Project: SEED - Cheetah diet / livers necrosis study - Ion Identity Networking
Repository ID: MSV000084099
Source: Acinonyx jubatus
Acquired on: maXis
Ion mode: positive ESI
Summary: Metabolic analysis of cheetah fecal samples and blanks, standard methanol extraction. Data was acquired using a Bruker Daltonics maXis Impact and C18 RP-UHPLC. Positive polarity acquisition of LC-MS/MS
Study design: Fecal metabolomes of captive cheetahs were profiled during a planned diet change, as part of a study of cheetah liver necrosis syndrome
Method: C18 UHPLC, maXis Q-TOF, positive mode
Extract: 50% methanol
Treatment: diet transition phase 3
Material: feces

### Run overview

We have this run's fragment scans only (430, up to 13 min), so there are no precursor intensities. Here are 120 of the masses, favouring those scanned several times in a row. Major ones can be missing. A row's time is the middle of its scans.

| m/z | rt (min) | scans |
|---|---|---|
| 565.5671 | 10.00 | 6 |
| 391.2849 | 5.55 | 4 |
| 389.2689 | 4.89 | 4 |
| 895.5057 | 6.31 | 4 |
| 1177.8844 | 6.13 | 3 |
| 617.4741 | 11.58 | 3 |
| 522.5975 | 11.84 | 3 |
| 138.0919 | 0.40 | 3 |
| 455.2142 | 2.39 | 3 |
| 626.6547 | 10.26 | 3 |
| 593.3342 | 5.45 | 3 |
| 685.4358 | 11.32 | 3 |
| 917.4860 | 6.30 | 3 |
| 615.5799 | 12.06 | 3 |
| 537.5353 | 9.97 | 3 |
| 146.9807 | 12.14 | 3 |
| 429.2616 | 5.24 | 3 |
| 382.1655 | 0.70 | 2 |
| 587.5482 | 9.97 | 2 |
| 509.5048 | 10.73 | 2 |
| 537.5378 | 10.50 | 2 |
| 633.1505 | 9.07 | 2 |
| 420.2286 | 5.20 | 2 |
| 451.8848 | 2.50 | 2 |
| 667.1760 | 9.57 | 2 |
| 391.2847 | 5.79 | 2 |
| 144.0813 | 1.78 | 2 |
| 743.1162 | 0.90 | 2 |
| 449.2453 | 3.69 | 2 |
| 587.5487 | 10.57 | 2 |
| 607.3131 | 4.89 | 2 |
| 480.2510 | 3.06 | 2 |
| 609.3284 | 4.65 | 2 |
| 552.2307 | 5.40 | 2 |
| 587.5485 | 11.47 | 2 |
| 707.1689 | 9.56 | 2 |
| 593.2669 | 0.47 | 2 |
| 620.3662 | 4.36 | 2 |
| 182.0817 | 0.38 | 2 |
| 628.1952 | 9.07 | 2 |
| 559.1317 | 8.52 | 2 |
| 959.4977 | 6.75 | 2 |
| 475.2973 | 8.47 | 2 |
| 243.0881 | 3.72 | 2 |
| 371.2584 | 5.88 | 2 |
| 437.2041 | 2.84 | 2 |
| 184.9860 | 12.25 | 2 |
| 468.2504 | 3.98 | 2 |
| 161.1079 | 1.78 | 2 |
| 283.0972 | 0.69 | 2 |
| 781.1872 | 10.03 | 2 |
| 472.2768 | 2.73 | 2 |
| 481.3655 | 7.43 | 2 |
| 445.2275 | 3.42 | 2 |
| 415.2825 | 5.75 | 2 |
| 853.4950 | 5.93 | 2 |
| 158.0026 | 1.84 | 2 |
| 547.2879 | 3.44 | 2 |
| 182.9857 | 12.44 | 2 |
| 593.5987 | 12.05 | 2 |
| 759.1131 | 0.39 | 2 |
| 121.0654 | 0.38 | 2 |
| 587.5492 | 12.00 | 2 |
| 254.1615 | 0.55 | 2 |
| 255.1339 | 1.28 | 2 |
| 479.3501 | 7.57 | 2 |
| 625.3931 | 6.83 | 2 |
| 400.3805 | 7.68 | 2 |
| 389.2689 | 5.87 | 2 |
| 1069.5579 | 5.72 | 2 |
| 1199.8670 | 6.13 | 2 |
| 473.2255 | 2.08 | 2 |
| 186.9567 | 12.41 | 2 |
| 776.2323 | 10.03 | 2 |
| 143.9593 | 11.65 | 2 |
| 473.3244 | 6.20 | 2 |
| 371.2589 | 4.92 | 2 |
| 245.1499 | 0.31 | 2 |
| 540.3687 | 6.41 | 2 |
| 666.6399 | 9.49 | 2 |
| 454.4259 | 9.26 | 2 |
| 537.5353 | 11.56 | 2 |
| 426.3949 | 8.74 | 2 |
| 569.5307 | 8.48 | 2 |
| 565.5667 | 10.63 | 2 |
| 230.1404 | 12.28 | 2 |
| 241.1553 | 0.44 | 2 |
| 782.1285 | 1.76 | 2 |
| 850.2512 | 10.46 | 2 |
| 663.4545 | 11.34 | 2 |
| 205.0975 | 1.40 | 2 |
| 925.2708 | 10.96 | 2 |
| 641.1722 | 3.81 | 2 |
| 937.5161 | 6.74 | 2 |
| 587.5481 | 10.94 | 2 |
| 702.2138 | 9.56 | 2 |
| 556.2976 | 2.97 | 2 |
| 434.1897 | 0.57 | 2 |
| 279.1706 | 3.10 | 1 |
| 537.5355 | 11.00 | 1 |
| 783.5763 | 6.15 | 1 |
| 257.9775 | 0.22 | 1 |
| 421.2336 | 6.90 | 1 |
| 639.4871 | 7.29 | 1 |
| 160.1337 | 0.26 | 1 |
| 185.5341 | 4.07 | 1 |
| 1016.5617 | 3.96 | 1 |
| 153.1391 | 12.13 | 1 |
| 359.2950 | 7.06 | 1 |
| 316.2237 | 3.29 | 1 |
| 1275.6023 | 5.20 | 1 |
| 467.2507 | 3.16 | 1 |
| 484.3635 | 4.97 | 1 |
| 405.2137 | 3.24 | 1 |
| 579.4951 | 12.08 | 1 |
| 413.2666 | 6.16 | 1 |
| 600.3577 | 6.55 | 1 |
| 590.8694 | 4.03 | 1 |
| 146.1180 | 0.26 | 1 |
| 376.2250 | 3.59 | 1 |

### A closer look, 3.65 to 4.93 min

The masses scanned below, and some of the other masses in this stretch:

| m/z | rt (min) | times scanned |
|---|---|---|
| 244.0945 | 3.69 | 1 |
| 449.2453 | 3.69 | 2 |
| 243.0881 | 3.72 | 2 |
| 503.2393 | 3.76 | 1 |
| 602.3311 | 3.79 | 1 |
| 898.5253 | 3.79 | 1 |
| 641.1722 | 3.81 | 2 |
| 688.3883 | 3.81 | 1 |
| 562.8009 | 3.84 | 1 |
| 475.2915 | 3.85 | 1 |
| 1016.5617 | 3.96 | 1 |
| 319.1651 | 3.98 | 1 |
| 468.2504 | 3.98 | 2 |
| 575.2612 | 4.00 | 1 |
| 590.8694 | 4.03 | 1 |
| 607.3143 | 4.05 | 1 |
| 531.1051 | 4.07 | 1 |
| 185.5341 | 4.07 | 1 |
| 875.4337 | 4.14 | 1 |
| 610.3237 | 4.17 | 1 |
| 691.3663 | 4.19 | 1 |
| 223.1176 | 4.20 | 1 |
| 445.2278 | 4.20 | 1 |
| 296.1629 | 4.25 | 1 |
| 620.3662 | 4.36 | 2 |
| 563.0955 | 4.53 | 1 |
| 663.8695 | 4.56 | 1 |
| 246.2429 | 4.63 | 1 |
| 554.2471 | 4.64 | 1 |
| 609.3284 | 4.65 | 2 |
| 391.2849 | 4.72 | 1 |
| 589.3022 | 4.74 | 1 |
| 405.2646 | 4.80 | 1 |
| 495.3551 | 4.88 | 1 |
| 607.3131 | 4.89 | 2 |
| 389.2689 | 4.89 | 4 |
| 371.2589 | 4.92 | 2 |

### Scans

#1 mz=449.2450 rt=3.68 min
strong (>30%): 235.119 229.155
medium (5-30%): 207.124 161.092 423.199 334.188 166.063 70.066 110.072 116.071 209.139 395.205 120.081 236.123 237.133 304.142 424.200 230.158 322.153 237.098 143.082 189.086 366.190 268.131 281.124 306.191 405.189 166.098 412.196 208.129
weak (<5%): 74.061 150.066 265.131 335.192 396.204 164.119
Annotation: Likely magnesium adduct ion: MgC17H37N4O8+.

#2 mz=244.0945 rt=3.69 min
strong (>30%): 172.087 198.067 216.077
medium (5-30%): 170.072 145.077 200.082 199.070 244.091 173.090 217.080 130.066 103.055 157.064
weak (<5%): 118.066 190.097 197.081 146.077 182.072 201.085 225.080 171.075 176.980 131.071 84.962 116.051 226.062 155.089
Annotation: Low-mass fragments fit 172.087 C10H10N3+, 130.066 C9H8N+, 103.055 C8H7+. No confident formula. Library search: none.

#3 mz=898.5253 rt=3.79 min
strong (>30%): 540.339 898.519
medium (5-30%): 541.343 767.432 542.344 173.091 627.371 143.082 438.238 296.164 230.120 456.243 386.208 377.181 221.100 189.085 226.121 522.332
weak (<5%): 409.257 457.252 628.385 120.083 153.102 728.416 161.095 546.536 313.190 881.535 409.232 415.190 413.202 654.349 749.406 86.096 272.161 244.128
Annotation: Best ion formula, uncertain: C41H72N9O13+.
Peak formulas, by exact mass: 86.096 C5H12N+; 143.082 C6H11N2O2+; 153.102 C8H13N2O+; 272.161 C12H22N3O4+; 313.190 C15H21N8+; 377.181 C17H29O9+; 749.406 C31H57N8O13+ (loss of C10H15N); 898.519 precursor

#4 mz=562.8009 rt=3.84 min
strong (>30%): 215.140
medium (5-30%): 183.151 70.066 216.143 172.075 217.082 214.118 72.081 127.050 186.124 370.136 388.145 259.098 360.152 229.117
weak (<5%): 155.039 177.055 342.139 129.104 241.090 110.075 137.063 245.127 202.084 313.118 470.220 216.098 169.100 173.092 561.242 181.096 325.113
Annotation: Low-mass fragments fit 72.081 C4H10N+, 70.066 C4H8N+. No confident formula. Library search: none.

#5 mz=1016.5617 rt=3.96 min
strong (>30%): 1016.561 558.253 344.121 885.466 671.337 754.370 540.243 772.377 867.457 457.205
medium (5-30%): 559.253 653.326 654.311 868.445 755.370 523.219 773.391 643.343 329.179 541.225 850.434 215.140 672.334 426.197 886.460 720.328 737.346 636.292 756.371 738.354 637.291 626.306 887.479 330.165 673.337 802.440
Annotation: Best ion formula, uncertain: C44H78N11O16+.
Peak formulas, by exact mass: 215.140 C10H19N2O3+; 329.179 C9H25N6O7+; 720.328 C26H46N11O13+; 756.371 C34H54N5O14+; 773.391 C29H57N8O16+; 885.466 C42H63N9O12+•; 1016.561 precursor

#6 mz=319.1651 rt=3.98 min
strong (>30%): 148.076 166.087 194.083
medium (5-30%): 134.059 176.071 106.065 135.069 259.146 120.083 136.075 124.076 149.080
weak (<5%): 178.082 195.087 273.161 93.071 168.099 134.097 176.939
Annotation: Ion C17H23N2O4+, likely [M+H]+ of C17H22N2O4; structure open.
Peak formulas, by exact mass: 106.065 C7H8N+; 124.076 C7H10NO+ (loss of C10H13NO3); 135.069 C8H9NO+•; 136.075 C8H10NO+ (loss of C9H13NO3); 148.076 C9H10NO+ (loss of C8H13NO3); 166.087 C9H12NO2+ (loss of C8H11NO2); 176.071 C10H10NO2+ (loss of C7H13NO2); 259.146 C15H19N2O2+ (loss of C2H4O2)

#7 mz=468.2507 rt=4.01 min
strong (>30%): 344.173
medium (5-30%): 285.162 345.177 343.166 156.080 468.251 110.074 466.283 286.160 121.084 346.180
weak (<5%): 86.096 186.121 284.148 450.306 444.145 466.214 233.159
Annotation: Best ion formula, uncertain: C26H34N3O5+. May be an in-source fragment.
Peak formulas, by exact mass: 286.160 C21H20N+ (loss of C5H14N2O5); 343.166 C19H23N2O4+ (loss of C7H11NO); 344.173 C19H24N2O4+•; 468.251 precursor

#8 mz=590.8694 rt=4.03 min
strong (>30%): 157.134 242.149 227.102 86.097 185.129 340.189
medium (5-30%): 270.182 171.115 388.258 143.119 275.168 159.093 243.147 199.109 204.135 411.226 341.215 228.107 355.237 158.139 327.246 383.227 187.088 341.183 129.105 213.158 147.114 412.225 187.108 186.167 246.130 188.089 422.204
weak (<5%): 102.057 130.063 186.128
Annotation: Low-mass fragments fit 157.134 C8H17N2O+, 147.114 C6H15N2O2+, 143.119 C7H15N2O+, 86.097 C5H12N+. Possible markers: 86.097 (leucine or isoleucine immonium). No confident formula. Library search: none.

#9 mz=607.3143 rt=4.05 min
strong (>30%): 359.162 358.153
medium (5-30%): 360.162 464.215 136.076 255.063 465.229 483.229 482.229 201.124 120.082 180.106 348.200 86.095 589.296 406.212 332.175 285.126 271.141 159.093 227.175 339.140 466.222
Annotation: Ion C33H43N4O7+, likely [M+H]+ of C33H42N4O7; structure open. Class: Tetrapyrroles and derivatives.
Peak formulas, by exact mass: 120.082 C8H10N+; 136.076 C8H10NO+; 201.124 C9H17N2O3+; 227.175 C12H23N2O2+; 271.141 C11H19N4O4+; 339.140 C24H19O2+; 358.153 C19H22N2O5+•; 359.162 C19H23N2O5+; 360.162 C23H22NO3+; 406.212 C24H28N3O3+; 465.229 C28H33O6+ (loss of C5H10N4O); 482.229 C26H32N3O6+ (loss of C7H11NO); 483.229 C30H31N2O4+

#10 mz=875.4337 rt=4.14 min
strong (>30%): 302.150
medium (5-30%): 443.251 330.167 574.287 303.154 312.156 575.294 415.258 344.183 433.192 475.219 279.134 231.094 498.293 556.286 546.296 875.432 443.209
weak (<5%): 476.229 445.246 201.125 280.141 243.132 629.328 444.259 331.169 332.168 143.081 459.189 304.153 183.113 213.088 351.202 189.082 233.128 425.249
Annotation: Best ion formula, uncertain: C41H63N8O11S+.
Peak formulas, by exact mass: 231.094 C4H15N4O7+; 279.134 C14H19N2O4+; 312.156 C14H22N3O5+; 330.167 C14H24N3O6+; 875.432 precursor

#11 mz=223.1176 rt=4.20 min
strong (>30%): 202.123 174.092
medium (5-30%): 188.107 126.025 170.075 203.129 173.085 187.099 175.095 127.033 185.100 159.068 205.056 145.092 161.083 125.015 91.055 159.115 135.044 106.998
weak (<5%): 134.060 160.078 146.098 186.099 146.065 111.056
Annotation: Low-mass fragments fit 161.083 C8H9N4+, 91.055 C7H7+. No confident formula. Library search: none.

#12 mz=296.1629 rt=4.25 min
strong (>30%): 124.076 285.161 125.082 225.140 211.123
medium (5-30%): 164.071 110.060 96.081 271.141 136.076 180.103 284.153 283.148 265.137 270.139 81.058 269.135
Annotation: Low-mass fragments fit 136.076 C8H10NO+, 124.076 C7H10NO+, 96.081 C6H10N+. Possible markers: 136.076 (tyrosine immonium). No confident formula. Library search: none.

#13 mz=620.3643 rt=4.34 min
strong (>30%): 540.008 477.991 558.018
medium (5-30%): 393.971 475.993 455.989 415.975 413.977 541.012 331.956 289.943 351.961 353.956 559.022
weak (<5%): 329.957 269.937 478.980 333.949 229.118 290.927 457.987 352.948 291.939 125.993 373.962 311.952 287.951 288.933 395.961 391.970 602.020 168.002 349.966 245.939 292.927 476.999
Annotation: Best ion formula, uncertain: C31H50N5O8+. A better scan would help confirm this. Much of the strong signal is not assigned to this ion.

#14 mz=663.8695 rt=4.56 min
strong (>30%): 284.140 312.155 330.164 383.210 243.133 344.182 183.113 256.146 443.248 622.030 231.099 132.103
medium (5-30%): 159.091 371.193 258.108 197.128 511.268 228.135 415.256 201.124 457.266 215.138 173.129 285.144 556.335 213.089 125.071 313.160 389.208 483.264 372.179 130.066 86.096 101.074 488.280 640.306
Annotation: Low-mass fragments fit 132.103 C6H14NO2+, 130.066 C9H8N+, 125.071 C6H9N2O+, 86.096 C5H12N+. No confident formula. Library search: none.

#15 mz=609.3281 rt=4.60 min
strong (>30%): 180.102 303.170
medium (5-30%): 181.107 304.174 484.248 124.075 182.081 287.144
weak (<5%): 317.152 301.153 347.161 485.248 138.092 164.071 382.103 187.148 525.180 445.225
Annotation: Ion C33H45N4O7+, likely [M+H]+ of C33H44N4O7; structure open. Class: Tetrapyrroles and derivatives.
Peak formulas, by exact mass: 180.102 C10H14NO2+; 182.081 C9H12NO3+; 287.144 C21H19O+; 303.170 C17H23N2O3+; 317.152 C17H21N2O4+

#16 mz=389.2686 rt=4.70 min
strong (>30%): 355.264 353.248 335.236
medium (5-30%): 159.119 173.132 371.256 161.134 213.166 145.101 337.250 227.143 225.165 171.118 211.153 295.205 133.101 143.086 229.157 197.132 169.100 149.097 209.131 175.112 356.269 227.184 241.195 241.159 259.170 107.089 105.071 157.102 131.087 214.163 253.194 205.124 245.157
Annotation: Ion formula C24H37O4+; adduct and structure open.

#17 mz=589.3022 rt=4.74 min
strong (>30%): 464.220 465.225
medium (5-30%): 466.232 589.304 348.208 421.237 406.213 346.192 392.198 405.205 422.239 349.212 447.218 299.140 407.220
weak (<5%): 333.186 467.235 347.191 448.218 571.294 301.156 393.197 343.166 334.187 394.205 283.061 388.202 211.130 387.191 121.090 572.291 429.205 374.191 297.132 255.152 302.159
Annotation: Ion C33H41N4O6+, likely [M+H]+ of C33H40N4O6; structure open. Class: Tetrapyrroles and derivatives.
Peak formulas, by exact mass: 299.140 C17H19N2O3+; 333.186 C23H25O2+; 346.192 C22H24N3O+; 348.208 C22H26N3O+; 392.198 C23H26N3O3+ (loss of C10H15NO3); 405.205 C21H29N2O6+ (loss of C12H12N2); 406.213 C24H28N3O3+ (loss of C9H13NO3); 407.220 C21H31N2O6+ (loss of C12H10N2); 447.218 C28H31O5+ (loss of C5H10N4O); 464.220 C26H30N3O5+ (loss of C7H11NO); 465.225 C26H31N3O5+•; 589.304 precursor
Possible structures for C33H40N4O6 [M+H]+ (probability): CC=C1C(=CC2=NC(=Cc3[nH]c(CC4NC(=O)C(CC)=C4C)c(C)c3CCC(=O)O)C(CCC(=O)O)=C2C)NC(=O)C1C (in silico): 13%; something else: 87%

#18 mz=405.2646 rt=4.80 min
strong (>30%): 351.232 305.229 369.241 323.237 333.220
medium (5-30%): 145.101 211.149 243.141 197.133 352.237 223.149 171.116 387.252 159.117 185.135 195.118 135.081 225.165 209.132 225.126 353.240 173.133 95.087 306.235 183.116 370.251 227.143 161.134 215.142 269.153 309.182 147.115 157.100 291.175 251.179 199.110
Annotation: Likely 3a-7,12-diketo-cholanic-acid, CC(CCC(=O)O)C1CCC2C3C(=O)CC4CC(O)CCC4(C)C3CC(=O)C12C or a close isomer (C24H36O5, [M+H]+). Class: Steroids and steroid derivatives.
Peak formulas, by exact mass: 135.081 C9H11O+; 145.101 C11H13+; 159.117 C12H15+; 173.133 C13H17+; 195.118 C15H15+; 197.133 C15H17+; 209.132 C16H17+; 211.149 C16H19+ (loss of C8H18O5); 225.165 C17H21+ (loss of C7H16O5); 227.143 C16H19O+ (loss of C8H18O4); 291.175 C21H23O+; 305.229 C23H29+; 306.235 C23H30+•; 323.237 C23H31O+; 351.232 C24H31O2+ (loss of 3 H2O); 370.251 C24H34O3+•
Possible structures for C24H36O5 [M+H]+ (probability): 3a-7,12-diketo-cholanic-acid, CC(CCC(=O)O)C1CCC2C3C(=O)CC4CC(O)CCC4(C)C3CC(=O)C12C: 44%; CC(CCC(=O)O)C1CC(=O)C2=C3CCC4CC(O)CCC4(C)C3CC(O)C21C: 5%; CC12CCC(O)CC1CC(=O)C1(C)C2CC(=O)C2(C)C(CCCC(=O)O)CCC21: 5%; 3alpha-Hydroxy-11,12-dioxo-5beta-cholan-24-oic Acid, CC(CCC(=O)O)C1CCC2C3CCC4CC(O)CCC4(C)C3C(=O)C(=O)C12C: 4%; 2beta,3beta-Dihydroxy-6-oxo-5alpha-chol-7-en-24-oic acid, CC(CCC(=O)O)C1CCC2C3=CC(=O)C4CC(O)C(O)CC4(C)C3CCC21C: 3%; something else: 39%

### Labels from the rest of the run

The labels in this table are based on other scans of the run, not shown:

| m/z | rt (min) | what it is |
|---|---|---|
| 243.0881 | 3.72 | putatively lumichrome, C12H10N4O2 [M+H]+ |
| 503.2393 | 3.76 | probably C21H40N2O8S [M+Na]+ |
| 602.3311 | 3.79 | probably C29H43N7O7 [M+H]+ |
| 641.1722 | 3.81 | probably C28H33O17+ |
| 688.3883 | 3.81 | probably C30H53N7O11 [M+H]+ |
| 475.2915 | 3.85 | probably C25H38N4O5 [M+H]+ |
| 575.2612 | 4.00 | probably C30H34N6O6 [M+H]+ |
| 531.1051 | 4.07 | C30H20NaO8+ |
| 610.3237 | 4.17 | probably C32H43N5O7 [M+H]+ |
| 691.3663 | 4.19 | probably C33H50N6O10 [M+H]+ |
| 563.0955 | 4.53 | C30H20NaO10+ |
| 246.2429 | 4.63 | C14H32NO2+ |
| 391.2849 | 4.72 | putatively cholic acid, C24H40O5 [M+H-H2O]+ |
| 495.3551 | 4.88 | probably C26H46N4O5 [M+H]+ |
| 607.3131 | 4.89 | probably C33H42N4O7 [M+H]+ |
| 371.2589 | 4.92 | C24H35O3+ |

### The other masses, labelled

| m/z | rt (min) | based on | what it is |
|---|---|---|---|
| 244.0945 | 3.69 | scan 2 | unlabelled |
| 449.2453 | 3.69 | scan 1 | probably a magnesium adduct ion |
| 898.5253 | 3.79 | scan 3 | tentatively C41H72N9O13+ |
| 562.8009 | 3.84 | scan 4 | unlabelled |
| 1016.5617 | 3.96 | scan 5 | tentatively C44H78N11O16+ |
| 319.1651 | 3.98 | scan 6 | probably C17H22N2O4 [M+H]+ |
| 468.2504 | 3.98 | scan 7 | tentatively C26H34N3O5+ |
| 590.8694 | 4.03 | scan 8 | unlabelled |
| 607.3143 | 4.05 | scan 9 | probably C33H42N4O7 [M+H]+ |
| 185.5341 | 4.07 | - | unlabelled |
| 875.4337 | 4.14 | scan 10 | tentatively C41H63N8O11S+ |
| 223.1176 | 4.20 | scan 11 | unlabelled |
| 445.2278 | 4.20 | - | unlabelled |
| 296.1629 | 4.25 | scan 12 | unlabelled |
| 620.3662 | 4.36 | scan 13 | tentatively C31H50N5O8+ (the spectrum may be mixed) |
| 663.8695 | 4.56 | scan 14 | unlabelled |
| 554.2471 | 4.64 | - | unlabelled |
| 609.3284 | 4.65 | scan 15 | probably C33H44N4O7 [M+H]+ |
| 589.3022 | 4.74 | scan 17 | probably C33H40N4O6 [M+H]+ |
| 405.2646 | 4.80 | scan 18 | likely 3a-7,12-diketo-cholanic-acid or an isomer, C24H36O5 [M+H]+ |
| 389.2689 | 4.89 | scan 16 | probably C24H37O4+ |